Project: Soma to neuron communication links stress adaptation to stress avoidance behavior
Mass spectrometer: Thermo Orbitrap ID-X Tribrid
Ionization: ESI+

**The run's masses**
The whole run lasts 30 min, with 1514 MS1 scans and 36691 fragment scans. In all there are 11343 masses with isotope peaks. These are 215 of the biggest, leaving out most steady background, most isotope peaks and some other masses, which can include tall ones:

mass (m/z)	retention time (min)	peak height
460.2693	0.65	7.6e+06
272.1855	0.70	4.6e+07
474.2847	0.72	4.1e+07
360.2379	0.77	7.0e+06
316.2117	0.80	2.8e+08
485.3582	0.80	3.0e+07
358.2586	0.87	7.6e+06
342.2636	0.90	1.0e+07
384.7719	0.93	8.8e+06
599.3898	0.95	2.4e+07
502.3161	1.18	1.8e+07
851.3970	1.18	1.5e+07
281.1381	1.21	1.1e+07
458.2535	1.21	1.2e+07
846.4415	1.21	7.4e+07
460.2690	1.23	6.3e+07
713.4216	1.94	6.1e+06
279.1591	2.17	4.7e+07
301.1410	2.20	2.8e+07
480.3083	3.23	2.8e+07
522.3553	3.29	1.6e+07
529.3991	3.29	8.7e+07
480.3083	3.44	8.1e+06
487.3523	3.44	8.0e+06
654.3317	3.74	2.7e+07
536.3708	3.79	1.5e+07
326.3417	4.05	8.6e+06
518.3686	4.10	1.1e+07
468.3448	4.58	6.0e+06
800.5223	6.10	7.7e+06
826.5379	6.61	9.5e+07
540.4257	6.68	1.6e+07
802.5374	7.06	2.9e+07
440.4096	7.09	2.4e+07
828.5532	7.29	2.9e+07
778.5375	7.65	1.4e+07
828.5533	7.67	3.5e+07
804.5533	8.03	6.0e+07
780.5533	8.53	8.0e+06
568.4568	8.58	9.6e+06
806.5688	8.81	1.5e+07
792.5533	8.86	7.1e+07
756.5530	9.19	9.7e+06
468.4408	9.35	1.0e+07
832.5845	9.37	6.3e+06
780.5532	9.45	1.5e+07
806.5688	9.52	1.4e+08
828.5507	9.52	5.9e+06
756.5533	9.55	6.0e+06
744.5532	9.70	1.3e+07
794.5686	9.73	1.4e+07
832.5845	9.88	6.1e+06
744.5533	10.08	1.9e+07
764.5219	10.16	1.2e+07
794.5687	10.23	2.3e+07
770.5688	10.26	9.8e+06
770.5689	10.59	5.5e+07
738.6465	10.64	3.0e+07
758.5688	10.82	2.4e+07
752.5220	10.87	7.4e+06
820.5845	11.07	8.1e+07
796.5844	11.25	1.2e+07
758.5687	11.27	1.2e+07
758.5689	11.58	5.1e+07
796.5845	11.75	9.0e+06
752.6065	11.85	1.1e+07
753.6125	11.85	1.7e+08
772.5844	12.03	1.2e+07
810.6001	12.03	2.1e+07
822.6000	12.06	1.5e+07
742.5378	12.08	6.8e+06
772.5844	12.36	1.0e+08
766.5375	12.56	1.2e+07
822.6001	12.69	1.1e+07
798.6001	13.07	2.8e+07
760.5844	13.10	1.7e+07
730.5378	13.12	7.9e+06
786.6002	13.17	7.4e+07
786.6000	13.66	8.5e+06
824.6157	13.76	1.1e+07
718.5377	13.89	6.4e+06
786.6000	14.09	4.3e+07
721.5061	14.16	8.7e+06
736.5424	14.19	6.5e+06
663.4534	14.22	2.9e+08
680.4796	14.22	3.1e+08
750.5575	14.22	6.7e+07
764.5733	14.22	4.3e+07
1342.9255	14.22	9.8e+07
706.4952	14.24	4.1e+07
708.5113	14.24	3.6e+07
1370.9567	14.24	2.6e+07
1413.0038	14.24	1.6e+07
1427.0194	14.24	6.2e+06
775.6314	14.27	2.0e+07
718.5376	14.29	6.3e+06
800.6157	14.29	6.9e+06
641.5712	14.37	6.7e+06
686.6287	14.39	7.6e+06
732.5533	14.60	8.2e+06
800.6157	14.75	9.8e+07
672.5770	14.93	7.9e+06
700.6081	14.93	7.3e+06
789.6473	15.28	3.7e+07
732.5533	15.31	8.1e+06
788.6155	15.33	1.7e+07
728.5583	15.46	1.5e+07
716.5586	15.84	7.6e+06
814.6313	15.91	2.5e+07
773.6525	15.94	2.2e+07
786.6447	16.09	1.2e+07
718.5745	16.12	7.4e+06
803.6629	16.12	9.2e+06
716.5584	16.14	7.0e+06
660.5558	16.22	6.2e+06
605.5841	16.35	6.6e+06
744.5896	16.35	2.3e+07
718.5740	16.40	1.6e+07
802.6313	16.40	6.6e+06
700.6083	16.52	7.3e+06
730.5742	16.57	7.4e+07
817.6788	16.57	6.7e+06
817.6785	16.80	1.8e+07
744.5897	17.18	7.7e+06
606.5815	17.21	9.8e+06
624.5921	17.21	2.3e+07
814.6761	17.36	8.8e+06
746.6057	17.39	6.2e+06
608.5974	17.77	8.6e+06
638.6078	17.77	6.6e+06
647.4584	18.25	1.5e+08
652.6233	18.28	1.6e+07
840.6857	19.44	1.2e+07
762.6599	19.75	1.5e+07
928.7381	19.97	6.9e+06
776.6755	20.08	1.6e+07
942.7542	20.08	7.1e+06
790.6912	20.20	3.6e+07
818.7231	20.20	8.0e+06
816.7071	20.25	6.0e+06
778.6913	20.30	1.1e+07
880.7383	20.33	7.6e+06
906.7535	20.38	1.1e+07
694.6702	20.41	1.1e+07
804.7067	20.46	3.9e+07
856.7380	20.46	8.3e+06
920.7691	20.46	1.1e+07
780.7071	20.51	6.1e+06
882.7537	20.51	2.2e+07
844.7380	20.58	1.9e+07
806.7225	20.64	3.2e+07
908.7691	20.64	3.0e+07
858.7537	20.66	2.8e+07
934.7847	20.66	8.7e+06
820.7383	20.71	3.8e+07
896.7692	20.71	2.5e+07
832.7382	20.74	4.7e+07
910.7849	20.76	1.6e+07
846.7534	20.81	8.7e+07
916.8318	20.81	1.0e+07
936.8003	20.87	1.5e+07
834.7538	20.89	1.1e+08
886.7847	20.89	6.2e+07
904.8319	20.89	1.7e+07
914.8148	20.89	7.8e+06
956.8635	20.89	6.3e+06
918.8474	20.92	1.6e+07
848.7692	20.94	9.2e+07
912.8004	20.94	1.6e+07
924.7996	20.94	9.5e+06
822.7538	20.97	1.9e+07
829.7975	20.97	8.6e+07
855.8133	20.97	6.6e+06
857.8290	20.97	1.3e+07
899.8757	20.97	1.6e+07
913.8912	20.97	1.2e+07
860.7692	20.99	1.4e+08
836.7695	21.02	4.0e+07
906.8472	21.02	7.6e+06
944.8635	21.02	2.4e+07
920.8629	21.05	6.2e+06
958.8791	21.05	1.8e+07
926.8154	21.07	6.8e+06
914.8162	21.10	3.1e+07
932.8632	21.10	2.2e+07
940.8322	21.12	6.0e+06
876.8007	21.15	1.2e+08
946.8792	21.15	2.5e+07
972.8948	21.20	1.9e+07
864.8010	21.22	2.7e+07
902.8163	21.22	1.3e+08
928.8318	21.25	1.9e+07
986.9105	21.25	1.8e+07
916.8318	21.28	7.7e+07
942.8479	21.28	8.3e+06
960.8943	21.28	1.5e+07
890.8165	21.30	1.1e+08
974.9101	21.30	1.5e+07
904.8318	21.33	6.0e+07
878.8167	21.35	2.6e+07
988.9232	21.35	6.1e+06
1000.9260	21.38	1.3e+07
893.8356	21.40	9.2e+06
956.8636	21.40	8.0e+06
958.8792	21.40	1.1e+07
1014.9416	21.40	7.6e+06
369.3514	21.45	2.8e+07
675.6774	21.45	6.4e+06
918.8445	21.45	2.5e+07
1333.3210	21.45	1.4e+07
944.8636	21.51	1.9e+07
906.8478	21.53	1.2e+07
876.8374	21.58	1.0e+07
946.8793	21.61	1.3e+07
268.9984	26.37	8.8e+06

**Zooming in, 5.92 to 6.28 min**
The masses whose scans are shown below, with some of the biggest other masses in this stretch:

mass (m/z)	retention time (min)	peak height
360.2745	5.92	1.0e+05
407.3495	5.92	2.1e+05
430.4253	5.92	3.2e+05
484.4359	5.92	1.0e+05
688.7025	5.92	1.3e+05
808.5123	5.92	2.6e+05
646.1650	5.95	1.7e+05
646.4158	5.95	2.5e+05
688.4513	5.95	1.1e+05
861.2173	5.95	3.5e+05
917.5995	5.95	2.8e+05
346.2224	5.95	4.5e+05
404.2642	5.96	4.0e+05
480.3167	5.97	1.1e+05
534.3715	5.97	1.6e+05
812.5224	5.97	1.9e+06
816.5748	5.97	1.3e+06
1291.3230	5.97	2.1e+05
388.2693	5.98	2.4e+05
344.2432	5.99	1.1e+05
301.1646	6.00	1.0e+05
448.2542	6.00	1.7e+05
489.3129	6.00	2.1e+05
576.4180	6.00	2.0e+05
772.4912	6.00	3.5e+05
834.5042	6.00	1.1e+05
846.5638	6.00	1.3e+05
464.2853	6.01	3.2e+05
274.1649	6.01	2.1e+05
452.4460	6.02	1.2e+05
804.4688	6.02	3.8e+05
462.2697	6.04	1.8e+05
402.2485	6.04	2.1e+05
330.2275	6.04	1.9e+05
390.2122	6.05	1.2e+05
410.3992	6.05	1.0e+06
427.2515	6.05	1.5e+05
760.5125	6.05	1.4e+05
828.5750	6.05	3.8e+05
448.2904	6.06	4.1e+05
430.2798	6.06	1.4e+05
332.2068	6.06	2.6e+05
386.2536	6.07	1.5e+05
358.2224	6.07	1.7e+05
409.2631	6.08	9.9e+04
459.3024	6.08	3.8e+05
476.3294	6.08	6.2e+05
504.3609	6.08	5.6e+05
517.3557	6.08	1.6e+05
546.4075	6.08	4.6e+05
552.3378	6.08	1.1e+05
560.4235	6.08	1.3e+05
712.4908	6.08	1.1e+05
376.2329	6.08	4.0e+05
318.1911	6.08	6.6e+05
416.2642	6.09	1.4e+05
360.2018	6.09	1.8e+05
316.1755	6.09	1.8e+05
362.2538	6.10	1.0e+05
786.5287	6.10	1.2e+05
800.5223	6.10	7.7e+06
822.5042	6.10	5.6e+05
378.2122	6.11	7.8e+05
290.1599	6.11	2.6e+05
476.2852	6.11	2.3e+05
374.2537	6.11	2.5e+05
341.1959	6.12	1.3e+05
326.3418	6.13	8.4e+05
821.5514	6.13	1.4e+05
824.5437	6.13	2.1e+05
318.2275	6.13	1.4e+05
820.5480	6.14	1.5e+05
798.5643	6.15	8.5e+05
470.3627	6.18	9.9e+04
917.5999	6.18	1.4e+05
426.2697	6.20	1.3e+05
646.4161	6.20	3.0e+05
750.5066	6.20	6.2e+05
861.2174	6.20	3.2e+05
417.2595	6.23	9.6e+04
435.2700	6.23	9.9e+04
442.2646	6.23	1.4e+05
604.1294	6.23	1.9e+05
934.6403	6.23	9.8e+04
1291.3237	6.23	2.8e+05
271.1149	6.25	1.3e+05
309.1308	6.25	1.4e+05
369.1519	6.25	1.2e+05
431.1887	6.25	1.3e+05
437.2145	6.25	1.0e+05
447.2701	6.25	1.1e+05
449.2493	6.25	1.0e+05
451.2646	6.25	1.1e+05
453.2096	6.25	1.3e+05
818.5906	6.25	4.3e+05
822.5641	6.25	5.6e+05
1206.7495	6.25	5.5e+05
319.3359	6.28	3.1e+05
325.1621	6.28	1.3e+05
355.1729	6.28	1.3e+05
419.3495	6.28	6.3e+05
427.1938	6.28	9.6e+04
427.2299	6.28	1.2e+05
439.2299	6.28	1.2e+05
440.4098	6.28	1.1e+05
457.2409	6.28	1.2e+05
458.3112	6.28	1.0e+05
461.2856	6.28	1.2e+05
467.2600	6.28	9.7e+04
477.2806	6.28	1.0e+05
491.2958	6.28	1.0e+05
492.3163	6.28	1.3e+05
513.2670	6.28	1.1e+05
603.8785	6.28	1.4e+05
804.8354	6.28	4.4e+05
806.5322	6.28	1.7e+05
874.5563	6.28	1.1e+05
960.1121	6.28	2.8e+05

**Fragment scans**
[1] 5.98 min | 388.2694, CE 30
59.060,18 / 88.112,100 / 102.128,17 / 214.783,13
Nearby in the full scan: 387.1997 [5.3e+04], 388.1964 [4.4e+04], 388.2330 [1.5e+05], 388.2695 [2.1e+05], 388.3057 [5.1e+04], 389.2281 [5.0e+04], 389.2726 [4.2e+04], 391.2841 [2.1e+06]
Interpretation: Ion formula probably C20H38NO6+. A better scan would help confirm this. (p = 0.77) The spectrum may be mixed.
Assigned peaks: m/z 102.128 C6H16N+; m/z 88.112 C5H14N+

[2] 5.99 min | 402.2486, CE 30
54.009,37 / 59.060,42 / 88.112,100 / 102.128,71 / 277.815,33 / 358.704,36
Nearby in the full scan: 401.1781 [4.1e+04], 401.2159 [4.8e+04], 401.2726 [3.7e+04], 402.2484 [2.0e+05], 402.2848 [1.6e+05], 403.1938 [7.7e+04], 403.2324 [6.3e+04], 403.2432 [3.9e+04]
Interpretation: Ion formula probably C20H36NO7+. This ion alone may not settle the call. (p = 0.79) The spectrum may be mixed.
Assigned peaks: m/z 102.128 C6H16N+; m/z 88.112 C5H14N+

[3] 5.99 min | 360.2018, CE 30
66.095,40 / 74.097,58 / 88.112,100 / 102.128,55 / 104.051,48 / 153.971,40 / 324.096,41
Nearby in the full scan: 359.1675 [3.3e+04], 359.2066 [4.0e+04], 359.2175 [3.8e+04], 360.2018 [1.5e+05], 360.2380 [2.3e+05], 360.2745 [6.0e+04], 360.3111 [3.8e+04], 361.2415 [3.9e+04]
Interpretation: Ion formula probably C17H30NO7+. This ion alone may not settle the call. (p = 0.81) The spectrum may be mixed.
Assigned peaks: m/z 102.128 C6H16N+; m/z 88.112 C5H14N+; m/z 74.097 C4H12N+

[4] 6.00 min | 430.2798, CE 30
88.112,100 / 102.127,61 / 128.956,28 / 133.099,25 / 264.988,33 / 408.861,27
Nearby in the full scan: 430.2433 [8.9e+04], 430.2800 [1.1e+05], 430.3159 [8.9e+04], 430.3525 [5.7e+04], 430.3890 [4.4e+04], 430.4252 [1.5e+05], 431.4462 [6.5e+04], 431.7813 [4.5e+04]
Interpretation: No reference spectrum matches. No confident formula. By mass alone: 102.127 C6H16N+, 88.112 C5H14N+. The spectrum may be mixed.

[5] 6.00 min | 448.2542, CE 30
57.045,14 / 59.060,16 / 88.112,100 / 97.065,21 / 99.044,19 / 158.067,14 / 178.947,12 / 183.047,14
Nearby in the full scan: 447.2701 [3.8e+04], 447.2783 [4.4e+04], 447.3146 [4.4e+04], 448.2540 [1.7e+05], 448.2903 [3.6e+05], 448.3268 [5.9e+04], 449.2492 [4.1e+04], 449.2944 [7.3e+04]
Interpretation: Ion formula probably C21H38NO9+. A better scan would help confirm this. (p = 0.83) The spectrum may be mixed.
Assigned peaks: m/z 99.044 C5H7O2+; m/z 97.065 C6H9O+; m/z 88.112 C5H14N+

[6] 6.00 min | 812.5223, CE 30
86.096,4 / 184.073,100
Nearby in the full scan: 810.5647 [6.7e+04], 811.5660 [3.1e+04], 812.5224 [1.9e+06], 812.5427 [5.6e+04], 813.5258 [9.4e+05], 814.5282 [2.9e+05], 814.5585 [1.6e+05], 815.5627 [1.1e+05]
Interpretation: Ion formula probably C47H75NO8P+.
Assigned peaks: m/z 184.073 C5H15NO4P+; m/z 86.096 C5H12N+

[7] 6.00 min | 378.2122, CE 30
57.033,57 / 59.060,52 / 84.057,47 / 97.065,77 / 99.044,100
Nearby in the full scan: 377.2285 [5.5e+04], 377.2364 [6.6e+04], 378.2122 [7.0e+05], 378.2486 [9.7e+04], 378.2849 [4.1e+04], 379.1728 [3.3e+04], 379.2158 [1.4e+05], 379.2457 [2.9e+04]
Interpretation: Ion C17H32NO8+, likely [M+NH4]+ of C17H28O8; structure open. A better scan would help confirm this. (p = 0.86).
Candidates for C17H28O8 [M+NH4]+, with the chance of each: 0.34 C(OCC(COCC1CO1)(COCC1CO1)COCC1CO1)C1CO1; 0.05 CCC(=O)OCC(COC(=O)CC)(COC(=O)CC)COC(=O)CC; 0.61 none of these
Assigned peaks: m/z 99.044 C5H7O2+; m/z 97.065 C6H9O+; m/z 57.033 C3H5O+

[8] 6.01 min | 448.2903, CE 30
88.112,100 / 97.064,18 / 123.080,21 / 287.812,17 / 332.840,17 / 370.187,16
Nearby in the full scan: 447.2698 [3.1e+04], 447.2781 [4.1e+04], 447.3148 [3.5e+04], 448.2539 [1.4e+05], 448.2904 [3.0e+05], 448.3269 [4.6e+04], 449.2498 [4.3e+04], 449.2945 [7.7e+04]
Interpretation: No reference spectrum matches. No confident formula. By mass alone: 97.064 C6H9O+, 88.112 C5H14N+.

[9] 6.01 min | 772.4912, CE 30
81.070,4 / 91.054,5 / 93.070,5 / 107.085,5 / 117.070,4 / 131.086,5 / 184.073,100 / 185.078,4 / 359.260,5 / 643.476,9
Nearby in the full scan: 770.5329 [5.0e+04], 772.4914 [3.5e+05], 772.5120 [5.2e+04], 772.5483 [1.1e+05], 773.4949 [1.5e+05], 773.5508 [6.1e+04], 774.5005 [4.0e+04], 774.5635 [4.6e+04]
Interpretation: [M+H]+ of PC 36:9, C44H70NO8P (rule-based lipid annotation).
Assigned peaks: m/z 184.073 C5H15NO4P+; m/z 131.086 C10H11+; m/z 117.070 C9H9+; m/z 107.085 C8H11+; m/z 93.070 C7H9+; m/z 91.054 C7H7+

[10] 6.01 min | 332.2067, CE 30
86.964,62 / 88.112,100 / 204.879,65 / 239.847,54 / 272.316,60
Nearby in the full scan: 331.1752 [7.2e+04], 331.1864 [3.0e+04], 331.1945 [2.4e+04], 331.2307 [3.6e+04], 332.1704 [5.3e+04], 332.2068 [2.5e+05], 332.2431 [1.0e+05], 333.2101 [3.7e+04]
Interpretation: Ion formula probably C16H30NO6+. A better scan would help confirm this. Some main peaks are unassigned, so the spectrum may be mixed.

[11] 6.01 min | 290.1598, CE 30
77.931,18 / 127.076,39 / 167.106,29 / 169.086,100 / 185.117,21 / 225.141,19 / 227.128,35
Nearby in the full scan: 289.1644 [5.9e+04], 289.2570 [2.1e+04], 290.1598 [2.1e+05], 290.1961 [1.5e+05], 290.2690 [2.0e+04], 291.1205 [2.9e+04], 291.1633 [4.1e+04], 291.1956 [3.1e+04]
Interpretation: Ion C13H24NO6+, likely [M+NH4]+ of C13H20O6; structure open. (p = 0.83).
Assigned peaks: m/z 227.128 C12H19O4+; m/z 185.117 C10H17O3+; m/z 169.086 C9H13O3+; m/z 167.106 C10H15O2+; m/z 127.076 C7H11O2+

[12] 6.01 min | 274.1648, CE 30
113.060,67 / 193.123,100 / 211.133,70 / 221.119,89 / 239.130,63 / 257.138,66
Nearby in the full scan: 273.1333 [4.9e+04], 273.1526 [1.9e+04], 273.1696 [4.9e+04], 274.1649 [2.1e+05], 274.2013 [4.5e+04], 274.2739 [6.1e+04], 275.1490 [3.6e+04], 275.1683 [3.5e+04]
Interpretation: Ion formula C13H24NO5+; adduct and structure open. A better scan would help confirm this.

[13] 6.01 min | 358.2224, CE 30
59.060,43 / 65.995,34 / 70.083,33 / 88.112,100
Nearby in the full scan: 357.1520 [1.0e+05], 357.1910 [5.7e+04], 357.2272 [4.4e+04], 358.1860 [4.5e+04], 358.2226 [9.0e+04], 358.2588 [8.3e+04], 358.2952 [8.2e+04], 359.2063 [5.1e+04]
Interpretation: Ion formula probably C18H32NO6+. A better scan would help confirm this. (p = 0.75) The spectrum may be mixed.
Assigned peaks: m/z 88.112 C5H14N+

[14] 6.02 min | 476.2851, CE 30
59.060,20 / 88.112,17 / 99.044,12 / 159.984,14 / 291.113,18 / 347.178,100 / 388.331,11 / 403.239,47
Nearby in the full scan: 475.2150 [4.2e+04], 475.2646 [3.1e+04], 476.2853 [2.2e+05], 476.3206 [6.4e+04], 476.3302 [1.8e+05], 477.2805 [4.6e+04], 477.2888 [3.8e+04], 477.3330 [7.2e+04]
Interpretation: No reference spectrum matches. No confident formula. By mass alone: 99.044 C5H7O2+, 88.112 C5H14N+, 59.060 C2H7N2+. The spectrum may be mixed.

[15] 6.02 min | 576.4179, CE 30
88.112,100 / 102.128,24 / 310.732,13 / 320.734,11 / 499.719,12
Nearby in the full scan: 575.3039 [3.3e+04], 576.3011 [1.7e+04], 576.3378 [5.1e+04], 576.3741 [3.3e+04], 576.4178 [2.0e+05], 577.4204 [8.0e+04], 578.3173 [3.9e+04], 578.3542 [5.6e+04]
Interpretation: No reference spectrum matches. Tentative formulas, best first: C34H59NO4P+, score 0.09. By mass alone: 102.128 C6H16N+, 88.112 C5H14N+.

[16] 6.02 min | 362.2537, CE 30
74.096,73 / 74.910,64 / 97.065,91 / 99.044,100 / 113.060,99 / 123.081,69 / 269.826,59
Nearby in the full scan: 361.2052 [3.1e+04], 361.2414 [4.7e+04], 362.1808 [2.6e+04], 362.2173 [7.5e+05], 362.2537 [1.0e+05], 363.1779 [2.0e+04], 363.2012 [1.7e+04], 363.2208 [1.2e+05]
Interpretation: Ion formula probably C18H36NO6+. (p = 0.85) The spectrum may be mixed.
Assigned peaks: m/z 123.081 C8H11O+; m/z 113.060 C6H9O2+; m/z 99.044 C5H7O2+; m/z 97.065 C6H9O+; m/z 74.096 C4H12N+

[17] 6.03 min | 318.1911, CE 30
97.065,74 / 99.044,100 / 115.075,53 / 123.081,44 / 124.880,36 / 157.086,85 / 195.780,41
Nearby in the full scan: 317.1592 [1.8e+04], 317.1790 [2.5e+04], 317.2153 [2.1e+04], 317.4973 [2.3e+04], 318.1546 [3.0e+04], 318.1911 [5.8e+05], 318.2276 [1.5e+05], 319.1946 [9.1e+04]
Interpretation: Ion C15H28NO6+, likely [M+NH4]+ of C15H24O6; structure open. (p = 0.89).
Assigned peaks: m/z 157.086 C8H13O3+; m/z 123.081 C8H11O+; m/z 115.075 C6H11O2+; m/z 99.044 C5H7O2+; m/z 97.065 C6H9O+

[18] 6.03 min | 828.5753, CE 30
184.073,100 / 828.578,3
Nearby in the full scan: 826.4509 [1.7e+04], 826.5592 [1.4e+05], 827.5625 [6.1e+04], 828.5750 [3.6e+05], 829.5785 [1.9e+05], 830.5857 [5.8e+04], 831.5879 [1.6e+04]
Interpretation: Ion formula probably C45H83NO10P+. (p = 0.53).
Assigned peaks: m/z 828.578 C45H83NO10P+ precursor; m/z 184.073 C5H15NO4P+

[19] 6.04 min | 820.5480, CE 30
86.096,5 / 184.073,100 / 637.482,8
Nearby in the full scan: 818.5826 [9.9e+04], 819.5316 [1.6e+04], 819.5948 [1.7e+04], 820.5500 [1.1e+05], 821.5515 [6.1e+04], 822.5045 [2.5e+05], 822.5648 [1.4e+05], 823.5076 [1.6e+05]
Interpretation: Likely the lipid PC 38:7;O (C46H78NO9P, [M+H]+). (p = 0.89).
Assigned peaks: m/z 637.482 C41H65O5+; m/z 184.073 C5H15NO4P+; m/z 86.096 C5H12N+

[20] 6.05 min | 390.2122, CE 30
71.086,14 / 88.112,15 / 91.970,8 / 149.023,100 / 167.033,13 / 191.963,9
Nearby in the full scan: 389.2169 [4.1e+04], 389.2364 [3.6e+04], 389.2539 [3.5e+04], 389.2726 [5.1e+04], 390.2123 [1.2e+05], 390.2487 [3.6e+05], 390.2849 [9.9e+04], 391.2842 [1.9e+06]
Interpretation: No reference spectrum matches. No confident formula. By mass alone: 167.033 C8H7O4+, 88.112 C5H14N+, 71.086 C5H11+. The spectrum may be mixed.

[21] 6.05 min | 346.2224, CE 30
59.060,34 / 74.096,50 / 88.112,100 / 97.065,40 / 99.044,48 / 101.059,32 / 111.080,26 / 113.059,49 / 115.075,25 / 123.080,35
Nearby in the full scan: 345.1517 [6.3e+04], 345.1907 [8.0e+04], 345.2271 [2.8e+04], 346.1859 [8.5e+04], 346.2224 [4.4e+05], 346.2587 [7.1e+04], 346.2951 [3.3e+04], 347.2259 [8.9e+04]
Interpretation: Ion formula probably C17H32NO6+. A better scan would help confirm this. (p = 0.88).
Candidates for C17H28O6 [M+NH4]+, with the chance of each: 0.21 CCCCCCCCCCC(C(=O)O)C1(C(=O)O)CCC(=O)O1; 0.79 none of these
Assigned peaks: m/z 123.080 C8H11O+; m/z 115.075 C6H11O2+; m/z 113.059 C6H9O2+; m/z 111.080 C7H11O+; m/z 101.059 C5H9O2+; m/z 99.044 C5H7O2+; m/z 97.065 C6H9O+; m/z 88.112 C5H14N+; m/z 74.096 C4H12N+

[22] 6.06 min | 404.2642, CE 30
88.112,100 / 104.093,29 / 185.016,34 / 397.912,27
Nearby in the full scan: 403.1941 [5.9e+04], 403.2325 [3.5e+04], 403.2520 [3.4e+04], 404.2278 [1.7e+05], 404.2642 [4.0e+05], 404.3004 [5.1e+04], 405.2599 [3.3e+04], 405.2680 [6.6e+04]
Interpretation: Ion formula probably C20H38NO7+. A better scan would help confirm this. (p = 0.85).
Assigned peaks: m/z 88.112 C5H14N+

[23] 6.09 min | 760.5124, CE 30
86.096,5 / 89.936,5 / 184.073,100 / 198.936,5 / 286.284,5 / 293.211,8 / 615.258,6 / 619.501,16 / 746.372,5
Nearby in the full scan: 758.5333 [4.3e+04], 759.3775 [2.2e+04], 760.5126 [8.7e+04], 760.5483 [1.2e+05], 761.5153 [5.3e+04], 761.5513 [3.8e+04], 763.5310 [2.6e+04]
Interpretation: Ion formula C40H75NO10P+; adduct and structure open. (p = 0.97).
Assigned peaks: m/z 293.211 C18H29O3+; m/z 184.073 C5H15NO4P+; m/z 86.096 C5H12N+

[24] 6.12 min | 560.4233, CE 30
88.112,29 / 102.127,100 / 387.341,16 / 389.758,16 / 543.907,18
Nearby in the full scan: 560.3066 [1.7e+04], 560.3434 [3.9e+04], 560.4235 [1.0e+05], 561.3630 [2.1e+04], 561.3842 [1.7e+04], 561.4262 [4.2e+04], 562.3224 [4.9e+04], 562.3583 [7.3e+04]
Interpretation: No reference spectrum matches. No confident formula. By mass alone: 102.127 C6H16N+, 88.112 C5H14N+.

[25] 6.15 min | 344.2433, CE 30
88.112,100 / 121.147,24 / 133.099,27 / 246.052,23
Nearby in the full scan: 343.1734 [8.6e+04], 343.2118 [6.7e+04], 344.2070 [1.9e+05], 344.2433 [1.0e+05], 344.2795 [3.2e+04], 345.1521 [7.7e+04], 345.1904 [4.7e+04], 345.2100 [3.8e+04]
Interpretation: Ion formula probably C18H34NO5+. A better scan would help confirm this. (p = 0.90) The spectrum may be mixed.
Assigned peaks: m/z 88.112 C5H14N+

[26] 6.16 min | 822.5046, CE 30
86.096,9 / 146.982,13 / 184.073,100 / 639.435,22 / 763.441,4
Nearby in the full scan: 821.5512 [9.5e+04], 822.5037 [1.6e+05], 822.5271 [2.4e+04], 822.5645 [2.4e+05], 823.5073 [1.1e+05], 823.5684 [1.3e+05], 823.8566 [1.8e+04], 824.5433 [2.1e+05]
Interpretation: Ion formula C46H74NNaO8P+; adduct and structure open. (p = 0.98). Class: Glycerophospholipids.
Assigned peaks: m/z 639.435 C34H65NaO7P+; m/z 146.982 C2H5NaO4P+; m/z 86.096 C5H12N+

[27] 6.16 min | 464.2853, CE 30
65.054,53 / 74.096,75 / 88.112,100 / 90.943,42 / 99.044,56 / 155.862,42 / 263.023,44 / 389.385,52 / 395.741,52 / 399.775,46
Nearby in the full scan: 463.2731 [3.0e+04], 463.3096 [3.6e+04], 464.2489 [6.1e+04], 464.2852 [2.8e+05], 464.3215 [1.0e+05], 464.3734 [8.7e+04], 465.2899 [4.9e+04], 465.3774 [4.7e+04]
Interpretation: Ion formula probably C22H42NO9+. This ion alone may not settle the call. Some main peaks are unassigned, so the spectrum may be mixed.

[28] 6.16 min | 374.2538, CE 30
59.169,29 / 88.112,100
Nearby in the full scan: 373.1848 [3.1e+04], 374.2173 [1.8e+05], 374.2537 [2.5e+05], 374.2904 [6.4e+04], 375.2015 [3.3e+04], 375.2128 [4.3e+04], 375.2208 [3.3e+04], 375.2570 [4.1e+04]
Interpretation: Ion formula probably C19H36NO6+. A better scan would help confirm this. (p = 0.87) The spectrum may be mixed.
Assigned peaks: m/z 88.112 C5H14N+

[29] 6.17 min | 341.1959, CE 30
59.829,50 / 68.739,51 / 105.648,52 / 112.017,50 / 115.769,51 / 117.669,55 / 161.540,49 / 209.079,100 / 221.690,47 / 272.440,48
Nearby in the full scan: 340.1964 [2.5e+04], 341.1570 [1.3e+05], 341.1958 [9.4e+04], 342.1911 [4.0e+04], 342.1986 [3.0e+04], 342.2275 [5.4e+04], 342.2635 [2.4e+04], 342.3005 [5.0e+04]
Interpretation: Ion formula probably C18H29O6+. This ion alone may not settle the call. Some main peaks are unassigned, so the spectrum may be mixed. The spectrum may be mixed.

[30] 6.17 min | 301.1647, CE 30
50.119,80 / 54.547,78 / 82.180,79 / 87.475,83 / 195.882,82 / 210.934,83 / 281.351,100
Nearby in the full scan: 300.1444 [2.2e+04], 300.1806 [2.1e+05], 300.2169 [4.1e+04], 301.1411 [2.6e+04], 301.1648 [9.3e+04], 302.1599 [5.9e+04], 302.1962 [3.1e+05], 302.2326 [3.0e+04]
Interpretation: Ion formula probably C15H25O6+. This ion alone may not settle the call. Some main peaks are unassigned, so the spectrum may be mixed.

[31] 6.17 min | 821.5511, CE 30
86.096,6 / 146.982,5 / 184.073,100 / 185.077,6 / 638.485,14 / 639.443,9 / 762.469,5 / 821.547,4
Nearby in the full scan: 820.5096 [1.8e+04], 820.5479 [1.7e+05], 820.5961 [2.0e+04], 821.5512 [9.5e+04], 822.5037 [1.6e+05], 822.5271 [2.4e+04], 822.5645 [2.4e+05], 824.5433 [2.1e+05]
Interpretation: Likely the lipid PC 38:7;O (C46H78NO9P, [M+H]+). The selected precursor is its M+1 isotope peak. (p = 0.83)

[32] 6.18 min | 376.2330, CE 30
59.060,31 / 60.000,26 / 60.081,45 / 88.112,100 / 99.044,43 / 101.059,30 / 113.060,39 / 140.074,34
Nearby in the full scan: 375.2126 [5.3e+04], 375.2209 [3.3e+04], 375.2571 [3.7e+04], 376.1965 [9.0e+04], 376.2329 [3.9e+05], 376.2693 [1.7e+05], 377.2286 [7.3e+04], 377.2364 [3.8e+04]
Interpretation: Ion formula probably C18H34NO7+. A better scan would help confirm this. (p = 0.84).
Assigned peaks: m/z 113.060 C6H9O2+; m/z 101.059 C5H9O2+; m/z 99.044 C5H7O2+; m/z 88.112 C5H14N+; m/z 60.081 C3H10N+

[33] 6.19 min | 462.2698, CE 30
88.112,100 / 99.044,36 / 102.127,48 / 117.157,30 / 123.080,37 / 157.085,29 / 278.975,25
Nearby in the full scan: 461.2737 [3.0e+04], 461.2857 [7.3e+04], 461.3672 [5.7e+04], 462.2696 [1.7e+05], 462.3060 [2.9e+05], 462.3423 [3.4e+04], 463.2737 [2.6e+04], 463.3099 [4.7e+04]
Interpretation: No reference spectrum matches. No confident formula. By mass alone: 123.080 C8H11O+, 102.127 C6H16N+, 99.044 C5H7O2+, 88.112 C5H14N+. The spectrum may be mixed.

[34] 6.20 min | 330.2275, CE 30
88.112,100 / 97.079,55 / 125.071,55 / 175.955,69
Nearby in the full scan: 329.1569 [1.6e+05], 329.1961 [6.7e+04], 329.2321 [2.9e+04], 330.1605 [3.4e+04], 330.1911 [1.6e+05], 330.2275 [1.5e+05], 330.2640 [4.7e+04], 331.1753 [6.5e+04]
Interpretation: Ion formula probably C17H32NO5+. A better scan would help confirm this. Some main peaks are unassigned, so the spectrum may be mixed. The spectrum may be mixed.

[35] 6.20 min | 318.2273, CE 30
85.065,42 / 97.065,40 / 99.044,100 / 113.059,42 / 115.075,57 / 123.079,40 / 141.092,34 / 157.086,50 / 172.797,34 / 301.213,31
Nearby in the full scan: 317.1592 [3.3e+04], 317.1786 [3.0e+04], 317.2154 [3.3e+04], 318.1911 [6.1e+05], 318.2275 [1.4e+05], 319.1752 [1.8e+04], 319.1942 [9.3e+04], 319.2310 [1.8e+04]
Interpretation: Ion formula probably C16H32NO5+. (p = 0.62) The spectrum may be mixed.
Assigned peaks: m/z 157.086 C8H13O3+; m/z 141.092 C8H13O2+; m/z 123.079 C8H11O+; m/z 115.075 C6H11O2+; m/z 113.059 C6H9O2+; m/z 99.044 C5H7O2+; m/z 97.065 C6H9O+; m/z 85.065 C5H9O+

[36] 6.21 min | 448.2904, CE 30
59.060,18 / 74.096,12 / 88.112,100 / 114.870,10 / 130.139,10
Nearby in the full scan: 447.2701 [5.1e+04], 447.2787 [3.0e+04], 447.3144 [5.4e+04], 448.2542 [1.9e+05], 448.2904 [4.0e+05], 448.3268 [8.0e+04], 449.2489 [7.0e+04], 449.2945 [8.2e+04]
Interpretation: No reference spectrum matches. No confident formula. By mass alone: 88.112 C5H14N+, 74.096 C4H12N+, 59.060 C2H7N2+.

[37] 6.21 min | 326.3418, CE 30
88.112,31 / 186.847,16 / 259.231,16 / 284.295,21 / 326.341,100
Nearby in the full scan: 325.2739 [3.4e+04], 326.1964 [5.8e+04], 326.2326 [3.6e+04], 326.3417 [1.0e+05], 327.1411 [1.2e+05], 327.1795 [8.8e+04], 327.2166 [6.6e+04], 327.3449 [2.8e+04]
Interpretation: Ion formula C21H44NO+; adduct and structure open. The spectrum may be mixed.

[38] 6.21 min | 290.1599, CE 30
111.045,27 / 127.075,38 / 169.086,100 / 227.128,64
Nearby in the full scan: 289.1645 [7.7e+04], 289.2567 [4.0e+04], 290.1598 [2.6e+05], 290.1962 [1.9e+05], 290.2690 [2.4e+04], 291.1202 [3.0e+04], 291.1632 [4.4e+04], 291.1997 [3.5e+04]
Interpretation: Ion formula probably C13H24NO6+. (p = 0.85).
Assigned peaks: m/z 227.128 C12H19O4+; m/z 169.086 C9H13O3+; m/z 127.075 C7H11O2+; m/z 111.045 C6H7O2+

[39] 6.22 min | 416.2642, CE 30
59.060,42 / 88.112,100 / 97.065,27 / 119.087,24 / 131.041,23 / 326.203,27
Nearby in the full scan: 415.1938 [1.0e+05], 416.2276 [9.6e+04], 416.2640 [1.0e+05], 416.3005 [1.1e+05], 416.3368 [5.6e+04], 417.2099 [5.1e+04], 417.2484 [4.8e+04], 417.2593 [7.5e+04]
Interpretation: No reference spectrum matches. No confident formula. By mass alone: 97.065 C6H9O+, 88.112 C5H14N+, 59.060 C2H7N2+. The spectrum may be mixed.

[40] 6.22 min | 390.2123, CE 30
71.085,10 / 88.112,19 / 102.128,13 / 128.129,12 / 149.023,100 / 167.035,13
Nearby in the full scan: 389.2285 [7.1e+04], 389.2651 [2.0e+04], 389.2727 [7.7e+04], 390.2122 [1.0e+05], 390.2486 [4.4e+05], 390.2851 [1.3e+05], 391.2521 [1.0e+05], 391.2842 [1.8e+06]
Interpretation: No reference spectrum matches. No confident formula. By mass alone: 102.128 C6H16N+, 88.112 C5H14N+, 71.085 C5H11+. The spectrum may be mixed.

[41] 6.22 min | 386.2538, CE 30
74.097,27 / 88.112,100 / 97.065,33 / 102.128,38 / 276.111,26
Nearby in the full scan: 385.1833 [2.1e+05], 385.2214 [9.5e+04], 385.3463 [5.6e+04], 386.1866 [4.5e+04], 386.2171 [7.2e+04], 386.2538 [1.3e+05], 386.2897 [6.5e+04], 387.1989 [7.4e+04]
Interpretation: Ion formula probably C20H36NO6+. A better scan would help confirm this. (p = 0.83) The spectrum may be mixed.
Assigned peaks: m/z 102.128 C6H16N+; m/z 97.065 C6H9O+; m/z 88.112 C5H14N+; m/z 74.097 C4H12N+

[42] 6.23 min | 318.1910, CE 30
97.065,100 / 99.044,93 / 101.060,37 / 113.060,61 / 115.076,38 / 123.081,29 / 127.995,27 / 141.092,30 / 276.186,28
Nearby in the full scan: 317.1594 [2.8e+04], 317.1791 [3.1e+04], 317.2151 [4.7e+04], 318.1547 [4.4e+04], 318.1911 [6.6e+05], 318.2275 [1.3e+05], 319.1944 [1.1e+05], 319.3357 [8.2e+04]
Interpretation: Ion formula probably C15H28NO6+. (p = 0.87).
Assigned peaks: m/z 115.076 C6H11O2+; m/z 113.060 C6H9O2+; m/z 101.060 C5H9O2+; m/z 99.044 C5H7O2+; m/z 97.065 C6H9O+

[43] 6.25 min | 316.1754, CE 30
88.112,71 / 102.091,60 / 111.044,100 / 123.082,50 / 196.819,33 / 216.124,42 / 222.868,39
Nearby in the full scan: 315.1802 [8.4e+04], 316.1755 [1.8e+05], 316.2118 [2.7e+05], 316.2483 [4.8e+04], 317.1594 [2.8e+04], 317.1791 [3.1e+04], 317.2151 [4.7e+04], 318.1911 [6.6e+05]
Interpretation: Ion formula probably C15H26NO6+. (p = 0.69) The spectrum may be mixed.
Assigned peaks: m/z 111.044 C6H7O2+; m/z 102.091 C5H12NO+; m/z 88.112 C5H14N+

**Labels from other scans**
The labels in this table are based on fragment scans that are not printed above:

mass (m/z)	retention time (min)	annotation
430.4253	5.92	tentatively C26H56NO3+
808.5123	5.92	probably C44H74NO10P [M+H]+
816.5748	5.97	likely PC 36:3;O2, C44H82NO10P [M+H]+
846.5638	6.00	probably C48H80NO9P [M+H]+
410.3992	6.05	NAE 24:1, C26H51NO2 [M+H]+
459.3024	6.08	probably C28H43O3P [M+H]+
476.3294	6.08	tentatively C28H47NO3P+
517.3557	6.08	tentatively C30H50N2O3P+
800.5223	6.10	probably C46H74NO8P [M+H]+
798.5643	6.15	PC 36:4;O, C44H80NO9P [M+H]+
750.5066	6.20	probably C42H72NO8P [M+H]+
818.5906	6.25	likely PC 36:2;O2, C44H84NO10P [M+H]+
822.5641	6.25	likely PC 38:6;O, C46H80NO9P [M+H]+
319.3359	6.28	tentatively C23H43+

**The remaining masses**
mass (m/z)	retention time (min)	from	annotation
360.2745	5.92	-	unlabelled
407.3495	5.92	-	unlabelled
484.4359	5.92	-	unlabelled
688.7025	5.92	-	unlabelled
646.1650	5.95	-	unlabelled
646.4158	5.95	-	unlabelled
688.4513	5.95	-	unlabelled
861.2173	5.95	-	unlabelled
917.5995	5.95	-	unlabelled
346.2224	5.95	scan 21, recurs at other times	tentatively C17H32NO6+ (perhaps background, or a peak's tail)
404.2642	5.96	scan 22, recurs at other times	tentatively C20H38NO7+ (perhaps background, or a peak's tail)
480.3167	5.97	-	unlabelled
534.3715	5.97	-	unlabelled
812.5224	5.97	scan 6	tentatively C47H75NO8P+
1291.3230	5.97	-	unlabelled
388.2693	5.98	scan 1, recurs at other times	tentatively C20H38NO6+ (the spectrum may be mixed) (perhaps background, or a peak's tail)
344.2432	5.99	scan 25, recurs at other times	tentatively C18H34NO5+ (the spectrum may be mixed) (perhaps background, or a peak's tail)
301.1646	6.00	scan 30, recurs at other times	tentatively C15H25O6+ (the spectrum may be mixed) (perhaps background, or a peak's tail)
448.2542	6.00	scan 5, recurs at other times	tentatively C21H38NO9+ (the spectrum may be mixed) (perhaps background, or a peak's tail)
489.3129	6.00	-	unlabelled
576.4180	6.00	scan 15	unlabelled
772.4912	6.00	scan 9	PC 36:9, C44H70NO8P [M+H]+
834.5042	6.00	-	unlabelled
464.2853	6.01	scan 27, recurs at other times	tentatively C22H42NO9+ (the spectrum may be mixed) (perhaps background, or a peak's tail)
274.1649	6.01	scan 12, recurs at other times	probably C13H24NO5+ (perhaps background, or a peak's tail)
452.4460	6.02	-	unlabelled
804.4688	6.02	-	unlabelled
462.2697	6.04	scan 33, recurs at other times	unlabelled (perhaps background, or a peak's tail)
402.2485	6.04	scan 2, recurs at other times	tentatively C20H36NO7+ (the spectrum may be mixed) (perhaps background, or a peak's tail)
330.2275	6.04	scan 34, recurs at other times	tentatively C17H32NO5+ (the spectrum may be mixed) (perhaps background, or a peak's tail)
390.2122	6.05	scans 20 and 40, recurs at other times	unlabelled (perhaps background, or a peak's tail)
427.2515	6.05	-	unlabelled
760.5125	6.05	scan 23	C40H75NO10P+
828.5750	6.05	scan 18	tentatively C45H83NO10P+
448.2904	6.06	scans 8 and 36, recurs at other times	unlabelled (perhaps background, or a peak's tail)
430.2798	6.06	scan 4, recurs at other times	unlabelled (perhaps background, or a peak's tail)
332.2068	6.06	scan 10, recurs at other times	tentatively C16H30NO6+ (the spectrum may be mixed) (perhaps background, or a peak's tail)
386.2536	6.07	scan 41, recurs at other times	tentatively C20H36NO6+ (the spectrum may be mixed) (perhaps background, or a peak's tail)
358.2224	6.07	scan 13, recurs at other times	tentatively C18H32NO6+ (the spectrum may be mixed) (perhaps background, or a peak's tail)
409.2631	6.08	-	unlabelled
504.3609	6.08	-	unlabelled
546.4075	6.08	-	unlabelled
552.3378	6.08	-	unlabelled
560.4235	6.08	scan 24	unlabelled
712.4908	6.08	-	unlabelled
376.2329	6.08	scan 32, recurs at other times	tentatively C18H34NO7+ (perhaps background, or a peak's tail)
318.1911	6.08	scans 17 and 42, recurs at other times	probably C15H24O6 [M+NH4]+ (perhaps background, or a peak's tail)
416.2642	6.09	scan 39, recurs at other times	unlabelled (perhaps background, or a peak's tail)
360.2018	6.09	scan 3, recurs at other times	tentatively C17H30NO7+ (the spectrum may be mixed) (perhaps background, or a peak's tail)
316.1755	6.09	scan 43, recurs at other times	tentatively C15H26NO6+ (the spectrum may be mixed) (perhaps background, or a peak's tail)
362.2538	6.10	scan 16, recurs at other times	tentatively C18H36NO6+ (the spectrum may be mixed) (perhaps background, or a peak's tail)
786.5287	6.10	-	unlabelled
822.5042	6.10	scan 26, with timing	probably [M+Na]+ of the molecule that gives 800.5223 (C46H74NO8P)
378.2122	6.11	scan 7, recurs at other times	probably C17H28O8 [M+NH4]+ (perhaps background, or a peak's tail)
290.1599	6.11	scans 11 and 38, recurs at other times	probably C13H20O6 [M+NH4]+ (perhaps background, or a peak's tail)
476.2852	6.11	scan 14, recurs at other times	unlabelled (perhaps background, or a peak's tail)
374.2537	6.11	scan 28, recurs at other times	tentatively C19H36NO6+ (the spectrum may be mixed) (perhaps background, or a peak's tail)
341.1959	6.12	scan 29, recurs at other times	tentatively C18H29O6+ (the spectrum may be mixed) (perhaps background, or a peak's tail)
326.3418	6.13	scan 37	probably C21H44NO+ (the spectrum may be mixed)
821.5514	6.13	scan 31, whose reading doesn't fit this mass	unlabelled
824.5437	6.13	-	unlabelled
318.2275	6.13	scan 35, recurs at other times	tentatively C16H32NO5+ (the spectrum may be mixed) (perhaps background, or a peak's tail)
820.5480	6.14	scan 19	likely PC 38:7;O, C46H78NO9P [M+H]+
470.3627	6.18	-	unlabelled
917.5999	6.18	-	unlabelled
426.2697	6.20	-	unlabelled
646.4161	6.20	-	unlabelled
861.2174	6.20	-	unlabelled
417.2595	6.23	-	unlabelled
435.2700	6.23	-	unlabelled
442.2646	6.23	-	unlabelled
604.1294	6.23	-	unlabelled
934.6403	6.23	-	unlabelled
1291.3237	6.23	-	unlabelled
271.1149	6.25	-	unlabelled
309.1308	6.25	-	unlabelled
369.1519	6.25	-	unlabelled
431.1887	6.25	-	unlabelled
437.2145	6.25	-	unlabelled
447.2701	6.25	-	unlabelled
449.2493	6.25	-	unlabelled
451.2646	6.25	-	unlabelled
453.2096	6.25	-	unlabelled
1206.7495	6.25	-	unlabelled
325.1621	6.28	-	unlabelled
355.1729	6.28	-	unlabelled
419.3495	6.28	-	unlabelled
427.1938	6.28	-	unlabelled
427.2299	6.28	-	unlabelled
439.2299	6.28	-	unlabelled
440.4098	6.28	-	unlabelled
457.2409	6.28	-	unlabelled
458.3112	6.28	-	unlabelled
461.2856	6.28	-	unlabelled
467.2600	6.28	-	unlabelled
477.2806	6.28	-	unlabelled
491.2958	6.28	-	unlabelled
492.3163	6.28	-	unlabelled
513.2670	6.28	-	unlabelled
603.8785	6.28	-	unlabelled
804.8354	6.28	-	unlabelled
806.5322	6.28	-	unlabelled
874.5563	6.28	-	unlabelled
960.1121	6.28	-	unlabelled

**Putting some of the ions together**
- At 6.10 min, 2 masses probably come from one molecule, C46H74NO8P: 800.5223 [M+H]+ and 822.5042 [M+Na]+.